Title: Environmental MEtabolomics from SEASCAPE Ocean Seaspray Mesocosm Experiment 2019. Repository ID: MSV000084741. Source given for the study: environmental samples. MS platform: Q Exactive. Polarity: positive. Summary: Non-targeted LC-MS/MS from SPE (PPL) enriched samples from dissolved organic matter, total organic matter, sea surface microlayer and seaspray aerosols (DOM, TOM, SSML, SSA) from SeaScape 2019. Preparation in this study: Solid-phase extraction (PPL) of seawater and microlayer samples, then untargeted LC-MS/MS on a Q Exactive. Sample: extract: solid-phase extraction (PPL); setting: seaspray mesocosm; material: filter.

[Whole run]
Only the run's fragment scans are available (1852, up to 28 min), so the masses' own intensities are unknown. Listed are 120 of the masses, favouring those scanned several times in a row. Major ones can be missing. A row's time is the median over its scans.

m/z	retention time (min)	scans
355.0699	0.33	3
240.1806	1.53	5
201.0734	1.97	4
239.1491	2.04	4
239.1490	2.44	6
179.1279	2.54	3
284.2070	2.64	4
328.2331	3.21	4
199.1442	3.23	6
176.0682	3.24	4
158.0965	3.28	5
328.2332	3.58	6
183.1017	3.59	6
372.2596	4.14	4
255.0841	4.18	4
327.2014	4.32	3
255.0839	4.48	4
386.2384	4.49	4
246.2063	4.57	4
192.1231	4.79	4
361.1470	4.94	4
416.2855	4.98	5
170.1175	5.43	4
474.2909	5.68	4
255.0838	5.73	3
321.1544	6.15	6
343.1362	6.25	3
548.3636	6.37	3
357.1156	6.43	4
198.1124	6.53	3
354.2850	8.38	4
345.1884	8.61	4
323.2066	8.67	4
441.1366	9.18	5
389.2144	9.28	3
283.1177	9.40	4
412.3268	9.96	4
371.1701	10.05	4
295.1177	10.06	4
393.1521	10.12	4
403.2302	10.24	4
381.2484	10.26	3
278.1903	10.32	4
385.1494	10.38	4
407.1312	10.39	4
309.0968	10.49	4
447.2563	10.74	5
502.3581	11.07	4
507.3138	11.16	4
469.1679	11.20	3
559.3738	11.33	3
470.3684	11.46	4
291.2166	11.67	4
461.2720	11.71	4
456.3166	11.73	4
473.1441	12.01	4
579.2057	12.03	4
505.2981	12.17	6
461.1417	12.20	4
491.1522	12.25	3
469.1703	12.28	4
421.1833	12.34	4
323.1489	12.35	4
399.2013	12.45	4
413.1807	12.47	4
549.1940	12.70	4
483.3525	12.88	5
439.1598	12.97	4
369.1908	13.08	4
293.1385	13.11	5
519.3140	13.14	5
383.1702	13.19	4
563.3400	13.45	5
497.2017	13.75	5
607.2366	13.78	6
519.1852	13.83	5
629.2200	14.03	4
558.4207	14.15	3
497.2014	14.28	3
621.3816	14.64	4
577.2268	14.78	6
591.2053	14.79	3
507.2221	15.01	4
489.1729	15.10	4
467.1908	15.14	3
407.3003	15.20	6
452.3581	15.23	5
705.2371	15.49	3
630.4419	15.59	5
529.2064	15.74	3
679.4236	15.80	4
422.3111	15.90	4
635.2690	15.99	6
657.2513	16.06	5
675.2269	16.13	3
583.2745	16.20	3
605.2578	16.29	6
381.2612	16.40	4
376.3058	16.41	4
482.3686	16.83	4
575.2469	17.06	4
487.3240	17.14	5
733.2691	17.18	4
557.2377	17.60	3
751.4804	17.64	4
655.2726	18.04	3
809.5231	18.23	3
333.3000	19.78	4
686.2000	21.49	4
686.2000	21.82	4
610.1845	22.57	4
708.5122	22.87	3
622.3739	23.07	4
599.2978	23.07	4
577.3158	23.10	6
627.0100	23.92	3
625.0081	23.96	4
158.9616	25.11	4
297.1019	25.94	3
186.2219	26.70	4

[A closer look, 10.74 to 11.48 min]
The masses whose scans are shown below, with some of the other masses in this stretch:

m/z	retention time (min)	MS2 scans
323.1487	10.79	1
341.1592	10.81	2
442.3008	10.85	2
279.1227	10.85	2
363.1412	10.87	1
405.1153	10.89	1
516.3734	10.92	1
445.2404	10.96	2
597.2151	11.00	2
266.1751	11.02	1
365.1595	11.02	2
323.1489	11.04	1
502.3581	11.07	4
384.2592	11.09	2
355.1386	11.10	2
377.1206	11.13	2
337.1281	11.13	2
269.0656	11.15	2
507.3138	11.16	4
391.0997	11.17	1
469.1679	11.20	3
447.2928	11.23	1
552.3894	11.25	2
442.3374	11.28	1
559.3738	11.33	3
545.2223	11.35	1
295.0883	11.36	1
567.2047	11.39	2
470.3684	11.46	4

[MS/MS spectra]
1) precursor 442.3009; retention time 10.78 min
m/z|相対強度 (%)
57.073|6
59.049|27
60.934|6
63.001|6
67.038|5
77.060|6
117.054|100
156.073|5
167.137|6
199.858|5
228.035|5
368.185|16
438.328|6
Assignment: C20H44NO9+; most likely C20H40O9 as [M+NH4]+. No structure assigned. This scan alone may not settle the call.
Annotated peaks: 117.054 C5H9O3+; 77.060 C3H9O2+; 59.049 C3H7O+

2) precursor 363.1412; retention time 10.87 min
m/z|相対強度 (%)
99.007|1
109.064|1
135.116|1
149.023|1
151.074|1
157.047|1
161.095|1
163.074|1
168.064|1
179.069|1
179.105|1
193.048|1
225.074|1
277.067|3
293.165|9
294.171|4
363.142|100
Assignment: Tentative composition C17H24NaO7+. This scan alone may not settle the call.

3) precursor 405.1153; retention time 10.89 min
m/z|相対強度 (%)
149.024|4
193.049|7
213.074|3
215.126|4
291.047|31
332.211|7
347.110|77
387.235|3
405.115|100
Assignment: C18H22NaO9+; most likely C18H22O9 as [M+Na]+. No structure assigned.
Annotated peaks: 405.115 precursor; 347.110 C16H20NaO7+; 291.047 C12H12NaO7+; 213.074 C8H14NaO5+; 193.049 C10H9O4+; 149.024 C8H5O3+

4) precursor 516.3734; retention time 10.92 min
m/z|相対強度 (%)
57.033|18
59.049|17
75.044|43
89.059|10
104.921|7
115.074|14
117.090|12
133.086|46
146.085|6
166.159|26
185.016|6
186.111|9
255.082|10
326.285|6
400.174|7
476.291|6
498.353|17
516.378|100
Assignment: Small ions: 166.159 C11H20N+, 133.086 C6H13O3+, 75.044 C3H7O2+, 59.049 C3H7O+, 57.033 C3H5O+.

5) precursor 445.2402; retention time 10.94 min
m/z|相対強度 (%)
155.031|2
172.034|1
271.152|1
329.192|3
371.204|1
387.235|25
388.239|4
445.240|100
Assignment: Tentative composition C20H38NaO9+. This ion alone may not settle the call.
Annotated peaks: 445.240 precursor; 387.235 C18H36NaO7+; 371.204 C17H32NaO7+; 329.192 C15H30NaO6+; 271.152 C12H24NaO5+; 155.031 C5H8NaO4+

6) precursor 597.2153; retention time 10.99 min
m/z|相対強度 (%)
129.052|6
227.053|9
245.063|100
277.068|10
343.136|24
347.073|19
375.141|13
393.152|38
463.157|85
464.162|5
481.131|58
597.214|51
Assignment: C26H38NaO14+; most likely C26H38O14 as [M+Na]+. No structure assigned.
Annotated peaks: 597.214 precursor; 481.131 C20H26NaO12+; 463.157 C21H28NaO10+; 393.152 C18H26NaO8+; 375.141 C18H24NaO7+; 347.073 C15H16NaO8+; 343.136 C14H24NaO8+; 277.068 C12H14NaO6+; 245.063 C8H14NaO7+; 227.053 C8H12NaO6+; 129.052 C4H10NaO3+

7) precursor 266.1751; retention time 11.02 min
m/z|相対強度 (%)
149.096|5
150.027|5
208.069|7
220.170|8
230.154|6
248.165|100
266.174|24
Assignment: Composition C15H24NO3+; not identified further.
Annotated peaks: 266.174 precursor; 248.165 C15H22NO2+; 230.154 C15H20NO+; 220.170 C14H22NO+; 149.096 C10H13O+

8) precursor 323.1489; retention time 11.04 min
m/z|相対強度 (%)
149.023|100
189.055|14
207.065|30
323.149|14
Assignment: Composition C17H23O6+; not identified further. Class: Benzene and substituted derivatives.
Annotated peaks: 323.149 precursor; 207.065 C11H11O4+; 189.055 C11H9O3+; 149.023 C8H5O3+

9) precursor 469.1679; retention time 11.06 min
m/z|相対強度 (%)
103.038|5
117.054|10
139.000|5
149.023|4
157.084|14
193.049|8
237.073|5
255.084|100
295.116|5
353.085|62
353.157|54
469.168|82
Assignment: C20H30NaO11+; most likely C20H30O11 as [M+Na]+. No structure assigned.
Annotated peaks: 469.168 precursor; 353.157 C16H26NaO7+; 353.085 C14H18NaO9+; 255.084 C10H16NaO6+; 237.073 C10H14NaO5+; 193.049 C10H9O4+; 157.084 C6H14NaO3+; 149.023 C8H5O3+; 139.000 C4H4NaO4+; 117.054 C5H9O3+; 103.038 C4H7O3+

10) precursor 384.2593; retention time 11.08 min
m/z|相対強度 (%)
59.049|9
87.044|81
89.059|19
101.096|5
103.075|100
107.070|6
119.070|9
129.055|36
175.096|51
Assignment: C17H38NO8+; most likely C17H34O8 as [M+NH4]+. No structure assigned.
Annotated peaks: 175.096 C8H15O4+; 129.055 C6H9O3+; 119.070 C5H11O3+; 107.070 C4H11O3+; 103.075 C5H11O2+; 101.096 C6H13O+; 89.059 C4H9O2+; 87.044 C4H7O2+; 59.049 C3H7O+

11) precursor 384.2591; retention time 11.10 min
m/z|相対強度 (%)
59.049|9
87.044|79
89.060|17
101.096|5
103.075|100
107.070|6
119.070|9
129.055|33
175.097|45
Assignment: C17H38NO8+; most likely C17H34O8 as [M+NH4]+. No structure assigned.
Annotated peaks: 175.097 C8H15O4+; 129.055 C6H9O3+; 119.070 C5H11O3+; 107.070 C4H11O3+; 103.075 C5H11O2+; 101.096 C6H13O+; 89.060 C4H9O2+; 87.044 C4H7O2+; 59.049 C3H7O+

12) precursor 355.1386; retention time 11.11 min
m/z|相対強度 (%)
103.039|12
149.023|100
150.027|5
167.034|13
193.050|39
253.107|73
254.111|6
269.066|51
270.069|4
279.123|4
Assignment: C17H23O8+; most likely C17H22O8 as [M+H]+. No structure assigned. Class: Benzene and substituted derivatives.
Annotated peaks: 279.123 C15H19O5+; 269.066 C12H13O7+; 253.107 C13H17O5+; 193.050 C10H9O4+; 167.034 C8H7O4+; 149.023 C8H5O3+; 103.039 C4H7O3+

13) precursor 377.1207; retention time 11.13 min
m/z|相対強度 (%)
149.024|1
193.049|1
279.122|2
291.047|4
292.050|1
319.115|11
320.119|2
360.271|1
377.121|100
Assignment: Comes out with scan 12, and the two masses fit one molecule, C17H22O8, as [M+H]+ there and [M+Na]+ here. So this ion is probably C17H22NaO8+.
Annotated peaks: 377.121 precursor; 319.115 C15H20NaO6+; 291.047 C12H12NaO7+; 279.122 C15H19O5+; 193.049 C10H9O4+; 149.024 C8H5O3+

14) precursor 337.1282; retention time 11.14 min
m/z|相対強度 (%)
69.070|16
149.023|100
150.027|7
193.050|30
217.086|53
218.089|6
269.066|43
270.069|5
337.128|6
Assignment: Elutes with scan 12, and together they fit one molecule, C17H22O8, as [M+H]+ there and [M+H-H2O]+ here. So this ion is probably C17H21O7+.
Annotated peaks: 337.128 precursor; 269.066 C12H13O7+; 217.086 C13H13O3+; 193.050 C10H9O4+; 149.023 C8H5O3+; 69.070 C5H9+

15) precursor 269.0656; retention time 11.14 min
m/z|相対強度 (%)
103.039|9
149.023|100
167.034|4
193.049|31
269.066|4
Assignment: Composition C12H13O7+; not identified further. Class: Benzene and substituted derivatives.
Annotated peaks: 269.066 precursor; 193.049 C10H9O4+; 167.034 C8H7O4+; 149.023 C8H5O3+; 103.039 C4H7O3+

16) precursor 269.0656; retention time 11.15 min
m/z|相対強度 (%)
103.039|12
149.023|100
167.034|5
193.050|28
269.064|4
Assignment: Composition C12H13O7+; not identified further. Class: Benzene and substituted derivatives.
Annotated peaks: 269.064 precursor; 193.050 C10H9O4+; 167.034 C8H7O4+; 149.023 C8H5O3+; 103.039 C4H7O3+

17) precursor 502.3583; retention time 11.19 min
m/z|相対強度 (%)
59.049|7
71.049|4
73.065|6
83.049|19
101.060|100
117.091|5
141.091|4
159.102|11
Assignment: Tentative composition C23H52NO10+.
Annotated peaks: 159.102 C8H15O3+; 141.091 C8H13O2+; 117.091 C6H13O2+; 101.060 C5H9O2+; 83.049 C5H7O+; 73.065 C4H9O+; 71.049 C4H7O+; 59.049 C3H7O+

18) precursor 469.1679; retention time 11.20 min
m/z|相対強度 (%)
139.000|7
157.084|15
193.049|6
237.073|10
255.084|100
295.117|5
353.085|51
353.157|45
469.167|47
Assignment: C20H30NaO11+; most likely C20H30O11 as [M+Na]+. No structure assigned.
Annotated peaks: 469.167 precursor; 353.157 C16H26NaO7+; 353.085 C14H18NaO9+; 295.117 C15H19O6+; 255.084 C10H16NaO6+; 237.073 C10H14NaO5+; 193.049 C10H9O4+; 157.084 C6H14NaO3+; 139.000 C4H4NaO4+

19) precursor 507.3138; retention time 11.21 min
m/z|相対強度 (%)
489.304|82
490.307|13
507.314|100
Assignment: Tentative composition C23H48NaO10+. This ion alone may not settle the call.
Annotated peaks: 507.314 precursor; 489.304 C23H46NaO9+

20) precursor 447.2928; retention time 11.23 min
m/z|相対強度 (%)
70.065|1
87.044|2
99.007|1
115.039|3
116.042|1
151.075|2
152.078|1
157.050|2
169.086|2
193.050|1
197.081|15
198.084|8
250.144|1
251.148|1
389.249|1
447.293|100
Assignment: [M+Na]+ of C21H44O8, probably PPG (7), CC(O)COC(C)COC(C)COC(C)COC(C)COC(C)COC(C)CO. Class: Organooxygen compounds. This ion alone may not settle the call.
Annotated peaks: 447.293 precursor; 251.148 C11H23O6+; 197.081 C10H13O4+; 169.086 C9H13O3+; 157.050 C7H9O4+; 151.075 C9H11O2+; 115.039 C5H7O3+; 99.007 C4H3O3+; 87.044 C4H7O2+

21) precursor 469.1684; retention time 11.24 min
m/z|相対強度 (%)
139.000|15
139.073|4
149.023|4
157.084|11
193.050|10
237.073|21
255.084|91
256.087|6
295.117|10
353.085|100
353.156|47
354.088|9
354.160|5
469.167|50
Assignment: C20H30NaO11+; most likely C20H30O11 as [M+Na]+. No structure assigned. Class: Carboxylic acids and derivatives.
Annotated peaks: 469.167 precursor; 353.156 C16H26NaO7+; 353.085 C14H18NaO9+; 295.117 C15H19O6+; 255.084 C10H16NaO6+; 237.073 C10H14NaO5+; 193.050 C10H9O4+; 157.084 C6H14NaO3+; 149.023 C8H5O3+; 139.073 C6H12NaO2+; 139.000 C4H4NaO4+

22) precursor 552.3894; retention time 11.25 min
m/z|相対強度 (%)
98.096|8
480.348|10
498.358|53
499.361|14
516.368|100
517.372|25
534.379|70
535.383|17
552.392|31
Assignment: Composition C31H54NO7+; not identified further.
Annotated peaks: 552.392 precursor; 534.379 C31H52NO6+; 516.368 C31H50NO5+; 498.358 C31H48NO4+; 480.348 C31H46NO3+; 98.096 C6H12N+

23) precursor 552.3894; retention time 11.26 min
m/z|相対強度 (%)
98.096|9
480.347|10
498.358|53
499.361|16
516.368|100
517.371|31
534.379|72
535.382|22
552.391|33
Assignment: Composition C31H54NO7+; not identified further.
Annotated peaks: 552.391 precursor; 534.379 C31H52NO6+; 516.368 C31H50NO5+; 498.358 C31H48NO4+; 480.347 C31H46NO3+; 98.096 C6H12N+

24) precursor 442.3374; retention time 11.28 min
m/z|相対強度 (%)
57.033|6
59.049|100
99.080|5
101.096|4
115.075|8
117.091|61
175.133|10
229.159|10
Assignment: Elutes with scan 20, and the two masses fit one molecule, C21H44O8, as [M+Na]+ there and [M+NH4]+ here. [M+NH4]+ of C21H44O8, probably PPG (7), CC(O)COC(C)COC(C)COC(C)COC(C)COC(C)COC(C)CO. Class: Organooxygen compounds.
Candidates for C21H44O8 [M+NH4]+, with the chance of each: PPG (7), CC(O)COC(C)COC(C)COC(C)COC(C)COC(C)COC(C)CO (84%); CC(O)COCC(C)OCC(C)OCC(C)OCC(C)OCC(C)OCC(C)O (3%); other (13%)
Annotated peaks: 229.159 C16H21O+; 175.133 C9H19O3+; 117.091 C6H13O2+; 115.075 C6H11O2+; 101.096 C6H13O+; 99.080 C6H11O+; 59.049 C3H7O+; 57.033 C3H5O+

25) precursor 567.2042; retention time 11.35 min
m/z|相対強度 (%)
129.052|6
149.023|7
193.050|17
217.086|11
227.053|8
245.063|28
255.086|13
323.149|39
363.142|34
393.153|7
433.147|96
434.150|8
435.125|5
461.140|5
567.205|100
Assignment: C25H36NaO13+; most likely C25H36O13 as [M+Na]+. No structure assigned.
Annotated peaks: 567.205 precursor; 461.140 C21H26NaO10+; 435.125 C19H24NaO10+; 433.147 C20H26NaO9+; 363.142 C17H24NaO7+; 323.149 C17H23O6+; 255.086 C12H15O6+; 245.063 C8H14NaO7+; 227.053 C8H12NaO6+; 217.086 C13H13O3+; 193.050 C10H9O4+; 149.023 C8H5O3+; 129.052 C4H10NaO3+

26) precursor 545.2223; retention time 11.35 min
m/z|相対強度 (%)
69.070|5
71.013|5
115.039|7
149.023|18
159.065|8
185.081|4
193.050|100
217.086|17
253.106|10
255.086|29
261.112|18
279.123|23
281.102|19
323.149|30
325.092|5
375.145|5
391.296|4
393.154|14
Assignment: Comes out with scan 25, and the two masses fit one molecule, C25H36O13, as [M+Na]+ there and [M+H]+ here. So this ion is probably C25H37O13+.
Annotated peaks: 393.154 C20H25O8+; 325.092 C15H17O8+; 323.149 C17H23O6+; 281.102 C14H17O6+; 279.123 C15H19O5+; 261.112 C15H17O4+; 255.086 C12H15O6+; 253.106 C13H17O5+; 217.086 C13H13O3+; 193.050 C10H9O4+; 185.081 C9H13O4+; 159.065 C7H11O4+; 149.023 C8H5O3+; 115.039 C5H7O3+; 71.013 C3H3O2+; 69.070 C5H9+

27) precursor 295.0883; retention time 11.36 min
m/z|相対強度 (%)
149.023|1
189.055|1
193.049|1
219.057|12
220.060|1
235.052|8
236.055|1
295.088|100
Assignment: [M+H]+ of C18H15O2P; a weak lead is O=P(Oc1ccccc1)(c1ccccc1)c1ccccc1 or something close to it. Class: Benzene and substituted derivatives.
Candidates for C18H15O2P [M+H]+, with the chance of each: O=P(Oc1ccccc1)(c1ccccc1)c1ccccc1 (42%); other (58%)
Annotated peaks: 295.088 precursor; 219.057 C12H12O2P+

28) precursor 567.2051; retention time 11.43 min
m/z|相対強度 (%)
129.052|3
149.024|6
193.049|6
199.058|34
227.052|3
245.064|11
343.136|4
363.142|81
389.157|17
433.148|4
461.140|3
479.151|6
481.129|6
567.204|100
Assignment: C25H36NaO13+; most likely C25H36O13 as [M+Na]+. No structure assigned.
Annotated peaks: 567.204 precursor; 479.151 C21H28NaO11+; 389.157 C19H26NaO7+; 363.142 C17H24NaO7+; 343.136 C14H24NaO8+; 245.064 C8H14NaO7+; 227.052 C8H12NaO6+; 199.058 C7H12NaO5+; 193.049 C10H9O4+; 149.024 C8H5O3+; 129.052 C4H10NaO3+

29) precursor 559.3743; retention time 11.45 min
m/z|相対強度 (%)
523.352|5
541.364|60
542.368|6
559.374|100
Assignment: Tentative composition C32H51N2O6+.
Candidates for C32H50N2O6 [M+H]+, with the chance of each: CC1CC(C)CC(C)C(O)C(C#N)=CC=CCC(C2CCCC2C(=O)N2CCOCC2)OC(=O)CC(O)C(C)C1 (12%); CC1(C)CC(C(CC(=O)O)NC(=O)CON=C2C=C3CCC4C(CCC5(C)C4CCC5(C)O)C3(C)CC2)CCO1 (4%); other (84%)
Annotated peaks: 559.374 precursor; 541.364 C32H49N2O5+; 523.352 C32H47N2O4+

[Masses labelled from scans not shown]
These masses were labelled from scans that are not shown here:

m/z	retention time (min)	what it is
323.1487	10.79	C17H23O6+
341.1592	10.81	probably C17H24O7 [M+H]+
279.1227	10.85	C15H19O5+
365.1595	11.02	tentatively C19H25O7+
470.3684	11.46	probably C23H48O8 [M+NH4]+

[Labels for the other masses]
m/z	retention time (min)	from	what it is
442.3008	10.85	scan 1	probably C20H40O9 [M+NH4]+
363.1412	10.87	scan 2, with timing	probably [M+Na]+ of the molecule that gives 341.1592 (C17H24O7)
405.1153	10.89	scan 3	probably C18H22O9 [M+Na]+
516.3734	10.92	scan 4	unlabelled
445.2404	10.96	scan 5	tentatively C20H38NaO9+
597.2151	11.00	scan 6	probably C26H38O14 [M+Na]+
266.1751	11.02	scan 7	C15H24NO3+
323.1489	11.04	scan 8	C17H23O6+
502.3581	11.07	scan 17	tentatively C23H52NO10+
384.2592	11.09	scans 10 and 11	probably C17H34O8 [M+NH4]+
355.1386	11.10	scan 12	probably C17H22O8 [M+H]+
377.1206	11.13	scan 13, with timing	probably [M+Na]+ of the molecule that gives 355.1386 (C17H22O8)
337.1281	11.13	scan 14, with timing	probably [M+H-H2O]+ of the molecule that gives 355.1386 (C17H22O8)
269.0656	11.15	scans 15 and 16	C12H13O7+
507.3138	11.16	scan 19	tentatively C23H48NaO10+
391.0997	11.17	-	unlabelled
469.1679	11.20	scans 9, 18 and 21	probably C20H30O11 [M+Na]+
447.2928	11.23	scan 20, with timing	probably [M+Na]+ of the molecule that gives 442.3374 (likely PPG (7)), usually a lab contaminant
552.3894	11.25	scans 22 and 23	C31H54NO7+
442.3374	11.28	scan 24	likely PPG (7), C21H44O8 [M+NH4]+, usually a lab contaminant
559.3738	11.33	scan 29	tentatively C32H51N2O6+
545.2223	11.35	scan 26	probably C25H36O13 [M+H]+
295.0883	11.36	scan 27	tentatively O=P(Oc1ccccc1)(c1ccccc1)c1ccccc1 or an isomer, C18H15O2P [M+H]+, usually a lab contaminant
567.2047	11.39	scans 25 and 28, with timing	probably [M+Na]+ of the molecule that gives 545.2223 (C25H36O13)

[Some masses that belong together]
- At 10.81 min, 2 masses probably come from one molecule, C17H24O7: 341.1592 [M+H]+ and 363.1412 [M+Na]+.
- At 11.10 min, 3 masses probably come from one molecule, C17H22O8: 355.1386 [M+H]+, 377.1206 [M+Na]+ and 337.1281 [M+H-H2O]+.
- At 11.28 min, 2 masses probably come from one molecule, likely PPG (7) (C21H44O8), usually a lab contaminant: 442.3374 [M+NH4]+ and 447.2928 [M+Na]+.
- At 11.35 min, 2 masses probably come from one molecule, C25H36O13: 545.2223 [M+H]+ and 567.2047 [M+Na]+.